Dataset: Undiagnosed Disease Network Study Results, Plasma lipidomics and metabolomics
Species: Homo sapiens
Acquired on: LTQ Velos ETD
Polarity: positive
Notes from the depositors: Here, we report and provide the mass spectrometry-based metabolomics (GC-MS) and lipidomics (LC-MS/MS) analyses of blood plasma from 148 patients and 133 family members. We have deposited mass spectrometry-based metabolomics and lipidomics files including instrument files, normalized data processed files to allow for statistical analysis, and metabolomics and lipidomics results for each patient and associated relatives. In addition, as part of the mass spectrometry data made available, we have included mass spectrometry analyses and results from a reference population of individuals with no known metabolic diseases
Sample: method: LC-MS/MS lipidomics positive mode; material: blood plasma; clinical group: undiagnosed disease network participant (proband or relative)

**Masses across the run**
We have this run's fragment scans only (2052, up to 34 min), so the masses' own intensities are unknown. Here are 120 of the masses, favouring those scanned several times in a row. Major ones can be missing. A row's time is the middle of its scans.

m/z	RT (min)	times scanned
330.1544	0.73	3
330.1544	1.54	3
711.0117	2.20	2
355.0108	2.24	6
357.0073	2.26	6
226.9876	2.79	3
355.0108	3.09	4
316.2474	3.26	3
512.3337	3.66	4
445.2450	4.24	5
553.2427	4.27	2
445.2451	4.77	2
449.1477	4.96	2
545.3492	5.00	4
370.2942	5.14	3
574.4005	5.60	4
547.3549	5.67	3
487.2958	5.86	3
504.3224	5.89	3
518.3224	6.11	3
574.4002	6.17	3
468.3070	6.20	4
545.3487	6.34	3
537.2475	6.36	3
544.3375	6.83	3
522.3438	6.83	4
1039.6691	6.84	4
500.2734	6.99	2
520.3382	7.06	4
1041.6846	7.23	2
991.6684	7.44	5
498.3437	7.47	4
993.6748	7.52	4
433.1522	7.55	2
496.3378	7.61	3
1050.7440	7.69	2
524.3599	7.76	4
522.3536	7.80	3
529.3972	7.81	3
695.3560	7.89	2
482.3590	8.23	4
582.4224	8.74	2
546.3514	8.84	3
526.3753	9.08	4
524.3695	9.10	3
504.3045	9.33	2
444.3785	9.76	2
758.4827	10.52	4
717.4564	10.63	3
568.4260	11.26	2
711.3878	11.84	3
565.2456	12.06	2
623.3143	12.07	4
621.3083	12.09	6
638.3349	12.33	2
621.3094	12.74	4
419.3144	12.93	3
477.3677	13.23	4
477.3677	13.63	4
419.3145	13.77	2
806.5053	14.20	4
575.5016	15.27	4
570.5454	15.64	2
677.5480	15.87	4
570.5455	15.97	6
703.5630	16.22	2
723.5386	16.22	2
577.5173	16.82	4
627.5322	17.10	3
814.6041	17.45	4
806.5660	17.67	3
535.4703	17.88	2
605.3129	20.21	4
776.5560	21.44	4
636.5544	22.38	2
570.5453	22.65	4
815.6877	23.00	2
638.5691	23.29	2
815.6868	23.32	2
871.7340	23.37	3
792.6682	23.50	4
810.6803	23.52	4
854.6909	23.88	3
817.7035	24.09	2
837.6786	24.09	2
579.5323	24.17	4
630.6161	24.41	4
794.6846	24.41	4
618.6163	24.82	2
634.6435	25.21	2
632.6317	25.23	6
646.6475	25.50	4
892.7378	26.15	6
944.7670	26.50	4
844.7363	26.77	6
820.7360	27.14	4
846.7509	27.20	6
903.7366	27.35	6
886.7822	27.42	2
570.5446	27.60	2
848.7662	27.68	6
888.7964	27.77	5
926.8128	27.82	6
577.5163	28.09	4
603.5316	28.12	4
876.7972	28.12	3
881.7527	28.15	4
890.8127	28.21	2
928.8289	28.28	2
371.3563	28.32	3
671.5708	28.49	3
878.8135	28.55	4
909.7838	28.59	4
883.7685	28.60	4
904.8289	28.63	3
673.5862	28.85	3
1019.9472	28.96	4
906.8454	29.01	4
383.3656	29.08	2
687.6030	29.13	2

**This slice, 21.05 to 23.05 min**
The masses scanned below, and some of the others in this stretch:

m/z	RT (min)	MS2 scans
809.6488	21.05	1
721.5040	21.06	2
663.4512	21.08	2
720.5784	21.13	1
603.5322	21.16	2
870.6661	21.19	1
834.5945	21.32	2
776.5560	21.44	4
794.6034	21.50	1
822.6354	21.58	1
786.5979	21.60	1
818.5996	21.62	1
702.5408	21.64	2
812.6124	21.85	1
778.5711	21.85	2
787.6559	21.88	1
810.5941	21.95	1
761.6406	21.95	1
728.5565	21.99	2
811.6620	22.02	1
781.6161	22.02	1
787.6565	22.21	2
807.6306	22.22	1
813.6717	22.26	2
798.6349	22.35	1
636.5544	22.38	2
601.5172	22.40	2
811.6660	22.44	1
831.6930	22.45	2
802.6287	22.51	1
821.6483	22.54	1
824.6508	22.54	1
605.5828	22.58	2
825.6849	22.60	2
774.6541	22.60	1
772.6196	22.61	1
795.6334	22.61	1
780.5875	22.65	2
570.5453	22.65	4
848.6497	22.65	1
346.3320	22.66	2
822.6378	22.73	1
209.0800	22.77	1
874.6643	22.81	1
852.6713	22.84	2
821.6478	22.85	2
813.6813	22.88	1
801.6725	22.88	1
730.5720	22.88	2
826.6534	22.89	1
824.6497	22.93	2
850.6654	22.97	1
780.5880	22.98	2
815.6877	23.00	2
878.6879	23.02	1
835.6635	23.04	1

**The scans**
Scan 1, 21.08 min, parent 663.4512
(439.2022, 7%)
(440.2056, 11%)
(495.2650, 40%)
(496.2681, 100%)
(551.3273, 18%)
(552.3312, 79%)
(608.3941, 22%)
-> [M+H]+ of C42H63O4P, probably Tris(2,4-di-tert-butylphenyl)phosphate, CC(C)(C)c1ccc(OP(=O)(Oc2ccc(C(C)(C)C)cc2C(C)(C)C)Oc2ccc(C(C)(C)C)cc2C(C)(C)C)c(C(C)(C)C)c1.

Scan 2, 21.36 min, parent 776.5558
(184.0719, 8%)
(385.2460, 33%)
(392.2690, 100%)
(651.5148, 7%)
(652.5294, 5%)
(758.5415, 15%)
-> Ion formula probably C45H79NO7P+. A better scan would help confirm this. Estimated probability 0.70.
Fragment ions:
  m/z 652.5294 C42H70NO4+
  m/z 184.0719 C5H15NO4P+

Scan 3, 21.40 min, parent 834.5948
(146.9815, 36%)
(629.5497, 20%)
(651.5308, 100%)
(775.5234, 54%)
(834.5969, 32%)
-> Ion formula probably C46H86NNaO8P+. Estimated probability 0.59. Likely class: Glycerophospholipids.
Fragment ions:
  m/z 834.5969 C46H86NNaO8P+ precursor
  m/z 775.5234 C43H77NaO8P+ (loss of C3H9N)
  m/z 629.5497 C41H73O4+
  m/z 146.9815 C2H5NaO4P+

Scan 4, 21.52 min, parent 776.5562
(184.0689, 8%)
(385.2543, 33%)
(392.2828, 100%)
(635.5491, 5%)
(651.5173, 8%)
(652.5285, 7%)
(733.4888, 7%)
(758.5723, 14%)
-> The ion is C45H79NO7P+. Estimated probability 0.94. Likely class: Glycerophospholipids. A better scan would help confirm this.
Fragment ions:
  m/z 635.5491 C40H76O3P+

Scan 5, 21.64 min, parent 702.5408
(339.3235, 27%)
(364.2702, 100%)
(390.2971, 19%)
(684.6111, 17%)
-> The ion is C39H77NO7P+. A better scan would help confirm this.

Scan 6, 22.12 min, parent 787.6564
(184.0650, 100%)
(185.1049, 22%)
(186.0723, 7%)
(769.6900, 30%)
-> Tentatively the lipid SM 40:2;O2 (C45H89N2O6P, [M+H]+). What was isolated is the M+2 isotope of that ion. Estimated probability 0.64.

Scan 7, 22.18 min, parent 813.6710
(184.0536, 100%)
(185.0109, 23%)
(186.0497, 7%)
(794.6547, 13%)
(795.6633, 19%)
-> Ion formula probably C47H92N2O6P+. What was isolated is the M+2 isotope of that ion.

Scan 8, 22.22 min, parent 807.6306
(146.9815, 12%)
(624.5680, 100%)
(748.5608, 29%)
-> Tentatively the lipid SM 40:2;O2 (C45H89N2O6P, [M+Na]+). Estimated probability 0.51.
Fragment ions:
  m/z 748.5608 C42H80NNaO6P+ (loss of C3H9N)
  m/z 146.9815 C2H5NaO4P+

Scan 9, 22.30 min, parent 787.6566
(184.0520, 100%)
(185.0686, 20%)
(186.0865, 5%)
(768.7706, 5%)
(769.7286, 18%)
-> Ion formula probably C45H90N2O6P+. What was isolated is the M+2 isotope of that ion. Estimated probability 0.50.

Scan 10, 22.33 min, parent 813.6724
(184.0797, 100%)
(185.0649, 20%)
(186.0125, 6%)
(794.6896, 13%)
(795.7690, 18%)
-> Ion formula probably C47H92N2O6P+. What was isolated is the M+2 isotope of that ion.

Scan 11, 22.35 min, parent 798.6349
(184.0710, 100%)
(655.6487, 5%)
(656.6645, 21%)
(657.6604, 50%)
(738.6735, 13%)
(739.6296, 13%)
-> Ion formula probably C46H89NO7P+.

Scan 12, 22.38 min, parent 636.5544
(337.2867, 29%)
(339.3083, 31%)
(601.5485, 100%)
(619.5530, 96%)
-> Ion formula probably C39H74NO5+.

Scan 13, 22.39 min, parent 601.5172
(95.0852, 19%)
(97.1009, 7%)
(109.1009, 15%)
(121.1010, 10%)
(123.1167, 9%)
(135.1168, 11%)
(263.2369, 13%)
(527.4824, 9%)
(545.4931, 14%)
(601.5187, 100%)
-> Ion formula probably C39H69O4+. Estimated probability 0.85.
Fragment ions:
  m/z 601.5187 C39H69O4+ precursor
  m/z 545.4931 C36H65O3+ (loss of C3H4O)
  m/z 527.4824 C36H63O2+ (loss of C3H6O2)
  m/z 263.2369 C18H31O+
  m/z 135.1168 C10H15+
  m/z 123.1167 C9H15+
  m/z 121.1010 C9H13+
  m/z 109.1009 C8H13+
  m/z 97.1009 C7H13+
  m/z 95.0852 C7H11+

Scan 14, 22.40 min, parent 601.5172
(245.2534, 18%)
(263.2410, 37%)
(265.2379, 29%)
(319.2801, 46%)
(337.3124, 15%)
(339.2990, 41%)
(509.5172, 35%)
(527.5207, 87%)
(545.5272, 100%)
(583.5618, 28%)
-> Ion formula probably C39H69O4+.

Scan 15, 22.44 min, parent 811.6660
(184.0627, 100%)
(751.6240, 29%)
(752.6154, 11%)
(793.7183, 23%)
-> Tentatively the lipid SM 42:3;O2 (C47H91N2O6P, [M+H]+). Estimated probability 0.69.
Fragment ions:
  m/z 752.6154 C44H85N2O5P+•
  m/z 751.6240 C45H86NO5P+•
  m/z 184.0627 C11H8N2O+•

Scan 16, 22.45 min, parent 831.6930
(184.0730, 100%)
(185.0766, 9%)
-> C47H96N2O7P+; most likely C47H95N2O7P as [M+H]+. No structure assigned. Estimated probability 0.85.
Fragment ions:
  m/z 184.0730 C5H15NO4P+

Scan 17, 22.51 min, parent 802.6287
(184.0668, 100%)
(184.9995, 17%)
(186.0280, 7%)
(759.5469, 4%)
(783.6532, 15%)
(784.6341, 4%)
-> Ion formula probably C45H89NO8P+. Much of the strong signal is not assigned to this ion.

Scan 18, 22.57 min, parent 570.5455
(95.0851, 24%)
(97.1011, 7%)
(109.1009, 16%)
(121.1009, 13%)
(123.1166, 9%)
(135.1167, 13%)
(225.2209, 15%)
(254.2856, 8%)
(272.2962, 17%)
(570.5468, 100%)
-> Ion formula probably C35H72NO4+. A better scan would help confirm this. Estimated probability 0.63.
Fragment ions:
  m/z 570.5468 C35H72NO4+ precursor
  m/z 225.2209 C15H29O+
  m/z 135.1167 C10H15+
  m/z 123.1166 C9H15+
  m/z 121.1009 C9H13+
  m/z 109.1009 C8H13+
  m/z 97.1011 C7H13+
  m/z 95.0851 C7H11+

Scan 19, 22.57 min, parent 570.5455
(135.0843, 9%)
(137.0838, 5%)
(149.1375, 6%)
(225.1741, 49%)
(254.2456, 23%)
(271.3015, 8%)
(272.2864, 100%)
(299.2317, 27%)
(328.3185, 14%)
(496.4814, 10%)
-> Ion formula probably C35H72NO4+. A better scan would help confirm this.

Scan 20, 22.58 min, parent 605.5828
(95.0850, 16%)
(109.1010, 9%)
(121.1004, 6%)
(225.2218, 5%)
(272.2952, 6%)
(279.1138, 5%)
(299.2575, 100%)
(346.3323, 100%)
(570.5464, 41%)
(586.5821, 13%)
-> Losses from the precursor: H2O + NH3 to 570.5464. Fragments with one fitting formula: 121.1004 C9H13+, 109.1010 C8H13+, 95.0850 C7H11+. Formula: undetermined. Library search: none.

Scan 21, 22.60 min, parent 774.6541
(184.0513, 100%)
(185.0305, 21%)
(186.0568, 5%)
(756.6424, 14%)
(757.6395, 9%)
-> Tentatively the lipid SM 39:1;O2 (C44H89N2O6P, [M+H]+). What was isolated is the M+1 isotope of that ion. Estimated probability 0.67.

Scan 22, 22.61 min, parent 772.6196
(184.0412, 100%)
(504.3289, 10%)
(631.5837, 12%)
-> Ion formula probably C44H87NO7P+. Much of the strong signal is not assigned to this ion.

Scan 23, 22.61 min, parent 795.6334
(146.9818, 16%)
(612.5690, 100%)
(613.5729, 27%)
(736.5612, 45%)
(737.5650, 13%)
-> C44H89N2NaO6P+; most likely C44H89N2O6P as [M+Na]+. No structure assigned. Estimated probability 0.78.
Fragment ions:
  m/z 736.5612 C41H80NNaO6P+ (loss of C3H9N)
  m/z 146.9818 C2H5NaO4P+

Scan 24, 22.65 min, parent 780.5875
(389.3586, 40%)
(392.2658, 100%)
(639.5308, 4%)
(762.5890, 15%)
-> Ion formula probably C45H83NO7P+. A better scan would help confirm this.

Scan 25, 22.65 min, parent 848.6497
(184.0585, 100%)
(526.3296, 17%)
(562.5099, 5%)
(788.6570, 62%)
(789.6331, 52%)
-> Ion formula probably C50H91NO7P+. A better scan would help confirm this.

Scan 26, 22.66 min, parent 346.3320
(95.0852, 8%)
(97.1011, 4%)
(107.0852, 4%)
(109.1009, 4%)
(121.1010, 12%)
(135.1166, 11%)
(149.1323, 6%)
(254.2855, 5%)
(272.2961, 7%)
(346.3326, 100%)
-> Fragments with one fitting formula: 135.1166 C10H15+, 121.1010 C9H13+, 109.1009 C8H13+, 107.0852 C8H11+, 97.1011 C7H13+, 95.0852 C7H11+. Formula: undetermined. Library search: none.

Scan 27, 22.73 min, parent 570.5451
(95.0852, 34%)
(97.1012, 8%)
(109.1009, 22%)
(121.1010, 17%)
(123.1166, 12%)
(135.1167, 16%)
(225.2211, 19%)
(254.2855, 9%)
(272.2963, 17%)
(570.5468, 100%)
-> Ion formula probably C35H72NO4+. A better scan would help confirm this. Estimated probability 0.73.
Fragment ions:
  m/z 570.5468 C35H72NO4+ precursor
  m/z 225.2211 C15H29O+
  m/z 135.1167 C10H15+
  m/z 123.1166 C9H15+
  m/z 121.1010 C9H13+
  m/z 109.1009 C8H13+
  m/z 97.1012 C7H13+
  m/z 95.0852 C7H11+

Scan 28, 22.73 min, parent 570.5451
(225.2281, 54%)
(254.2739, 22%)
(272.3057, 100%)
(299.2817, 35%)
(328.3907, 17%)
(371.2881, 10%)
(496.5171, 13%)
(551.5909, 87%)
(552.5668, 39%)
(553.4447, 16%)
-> Ion formula probably C35H72NO4+. A better scan would help confirm this.

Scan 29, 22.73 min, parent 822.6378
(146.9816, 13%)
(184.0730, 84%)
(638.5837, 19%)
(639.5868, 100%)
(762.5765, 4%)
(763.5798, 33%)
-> Tentatively the lipid PC O-40:5 (C48H88NO7P, [M+H]+). Estimated probability 0.56.
Fragment ions:
  m/z 762.5765 C45H81NO6P+ (loss of C3H8O)
  m/z 639.5868 C47H75+
  m/z 638.5837 C43H76NO2+
  m/z 184.0730 C5H15NO4P+

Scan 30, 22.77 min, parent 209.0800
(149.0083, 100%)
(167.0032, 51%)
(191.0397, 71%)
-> Ion formula probably C11H13O4+. A better scan would help confirm this. Much of the strong signal is not assigned to this ion.

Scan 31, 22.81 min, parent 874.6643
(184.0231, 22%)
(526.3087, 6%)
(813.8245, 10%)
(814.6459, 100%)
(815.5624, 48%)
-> Tentatively the lipid PC O-44:7 (C52H92NO7P, [M+H]+). A better scan would help confirm this. Estimated probability 0.69.
Fragment ions:
  m/z 814.6459 C50H89NO5P+ (loss of C2H4O2)

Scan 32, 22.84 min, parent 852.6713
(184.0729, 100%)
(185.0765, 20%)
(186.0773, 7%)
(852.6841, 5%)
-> Likely the lipid PC O-42:5 (C50H92NO7P, [M+H]+). What was isolated is the M+2 isotope of that ion. Estimated probability 0.75.

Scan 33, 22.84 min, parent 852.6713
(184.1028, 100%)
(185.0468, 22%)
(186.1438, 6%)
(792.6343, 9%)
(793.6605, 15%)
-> Ion formula probably C50H93NO7P+. What was isolated is the M+2 isotope of that ion.

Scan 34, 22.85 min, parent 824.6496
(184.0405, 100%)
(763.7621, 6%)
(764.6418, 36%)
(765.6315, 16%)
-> Ion formula probably C48H91NO7P+. A better scan would help confirm this.

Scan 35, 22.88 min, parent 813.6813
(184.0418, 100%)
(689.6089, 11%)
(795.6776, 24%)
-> The ion is C47H94N2O6P+. A better scan would help confirm this.

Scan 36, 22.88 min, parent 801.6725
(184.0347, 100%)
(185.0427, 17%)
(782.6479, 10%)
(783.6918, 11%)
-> Ion formula probably C46H92N2O6P+. What was isolated is the M+2 isotope of that ion.

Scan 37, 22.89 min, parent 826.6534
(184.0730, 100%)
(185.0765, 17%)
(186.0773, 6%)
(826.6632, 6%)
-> Tentatively the lipid PC O-40:4 (C48H90NO7P, [M+H]+). What was isolated is the M+2 isotope of that ion. Estimated probability 0.69.

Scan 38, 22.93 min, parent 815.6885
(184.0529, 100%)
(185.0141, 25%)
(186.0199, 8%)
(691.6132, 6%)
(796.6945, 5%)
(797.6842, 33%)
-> Ion formula probably C47H94N2O6P+. What was isolated is the M+2 isotope of that ion.

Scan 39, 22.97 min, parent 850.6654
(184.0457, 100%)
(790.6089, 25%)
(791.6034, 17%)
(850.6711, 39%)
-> Ion formula probably C50H93NO7P+. A better scan would help confirm this.

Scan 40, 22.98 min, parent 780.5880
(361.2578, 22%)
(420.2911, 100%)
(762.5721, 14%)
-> Ion formula probably C45H83NO7P+. A better scan would help confirm this.

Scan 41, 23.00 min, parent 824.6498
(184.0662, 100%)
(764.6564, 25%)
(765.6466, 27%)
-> Ion formula probably C48H91NO7P+. A better scan would help confirm this.

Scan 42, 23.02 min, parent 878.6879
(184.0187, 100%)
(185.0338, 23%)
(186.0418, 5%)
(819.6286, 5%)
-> Ion formula probably C52H95NO7P+. What was isolated is the M+2 isotope of that ion.

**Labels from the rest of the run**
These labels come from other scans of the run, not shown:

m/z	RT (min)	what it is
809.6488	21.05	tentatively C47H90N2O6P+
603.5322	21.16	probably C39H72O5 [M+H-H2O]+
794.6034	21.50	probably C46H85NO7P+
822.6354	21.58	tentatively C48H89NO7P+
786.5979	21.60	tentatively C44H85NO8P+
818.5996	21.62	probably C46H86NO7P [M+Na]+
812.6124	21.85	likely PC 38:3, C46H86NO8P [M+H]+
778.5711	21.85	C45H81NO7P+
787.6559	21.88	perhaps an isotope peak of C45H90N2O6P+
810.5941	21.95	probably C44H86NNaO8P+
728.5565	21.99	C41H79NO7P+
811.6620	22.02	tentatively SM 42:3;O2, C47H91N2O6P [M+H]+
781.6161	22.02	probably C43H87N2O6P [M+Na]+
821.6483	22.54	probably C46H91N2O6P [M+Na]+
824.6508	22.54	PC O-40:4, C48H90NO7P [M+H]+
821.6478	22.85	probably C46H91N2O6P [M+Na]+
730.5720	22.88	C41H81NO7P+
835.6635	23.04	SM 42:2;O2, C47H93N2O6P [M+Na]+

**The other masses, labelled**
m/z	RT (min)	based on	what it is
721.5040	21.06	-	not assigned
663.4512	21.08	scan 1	likely Tris(2,4-di-tert-butylphenyl)phosphate, C42H63O4P [M+H]+, usually a lab contaminant
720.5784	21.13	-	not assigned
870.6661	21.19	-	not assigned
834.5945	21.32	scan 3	tentatively C46H86NNaO8P+
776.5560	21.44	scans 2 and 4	tentatively C45H79NO7P+
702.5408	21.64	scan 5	probably C39H77NO7P+
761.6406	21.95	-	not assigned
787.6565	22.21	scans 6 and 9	perhaps an isotope peak of C45H90N2O6P+
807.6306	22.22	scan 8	tentatively SM 40:2;O2, C45H89N2O6P [M+Na]+
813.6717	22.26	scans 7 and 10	perhaps an isotope peak of C47H92N2O6P+
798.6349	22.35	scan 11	tentatively C46H89NO7P+
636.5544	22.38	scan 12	tentatively C39H74NO5+
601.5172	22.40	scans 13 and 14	tentatively C39H69O4+
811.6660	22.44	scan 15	tentatively SM 42:3;O2, C47H91N2O6P [M+H]+
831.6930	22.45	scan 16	probably C47H95N2O7P [M+H]+
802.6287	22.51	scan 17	tentatively C45H89NO8P+ (the spectrum may be mixed)
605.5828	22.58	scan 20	not assigned
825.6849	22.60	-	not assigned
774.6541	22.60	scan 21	perhaps an isotope peak of C44H90N2O6P+
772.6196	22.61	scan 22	tentatively C44H87NO7P+ (the spectrum may be mixed)
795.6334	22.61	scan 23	probably C44H89N2O6P [M+Na]+
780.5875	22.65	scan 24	tentatively C45H83NO7P+
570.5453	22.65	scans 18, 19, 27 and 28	tentatively C35H72NO4+
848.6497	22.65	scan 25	tentatively C50H91NO7P+
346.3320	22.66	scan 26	not assigned
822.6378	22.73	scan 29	tentatively PC O-40:5, C48H88NO7P [M+H]+
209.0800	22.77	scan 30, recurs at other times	tentatively C11H13O4+ (the spectrum may be mixed) (perhaps background, or a peak's tail)
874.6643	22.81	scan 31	tentatively PC O-44:7, C52H92NO7P [M+H]+
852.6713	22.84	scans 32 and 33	perhaps an isotope peak of C50H93NO7P+
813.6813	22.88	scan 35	probably C47H94N2O6P+
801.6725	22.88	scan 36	perhaps an isotope peak of C46H92N2O6P+
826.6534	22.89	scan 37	perhaps an isotope peak of C48H91NO7P+
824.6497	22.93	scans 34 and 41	tentatively C48H91NO7P+
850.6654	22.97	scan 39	tentatively C50H93NO7P+
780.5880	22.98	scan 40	tentatively C45H83NO7P+
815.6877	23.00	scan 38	perhaps an isotope peak of C47H94N2O6P+
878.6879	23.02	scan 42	perhaps an isotope peak of C52H95NO7P+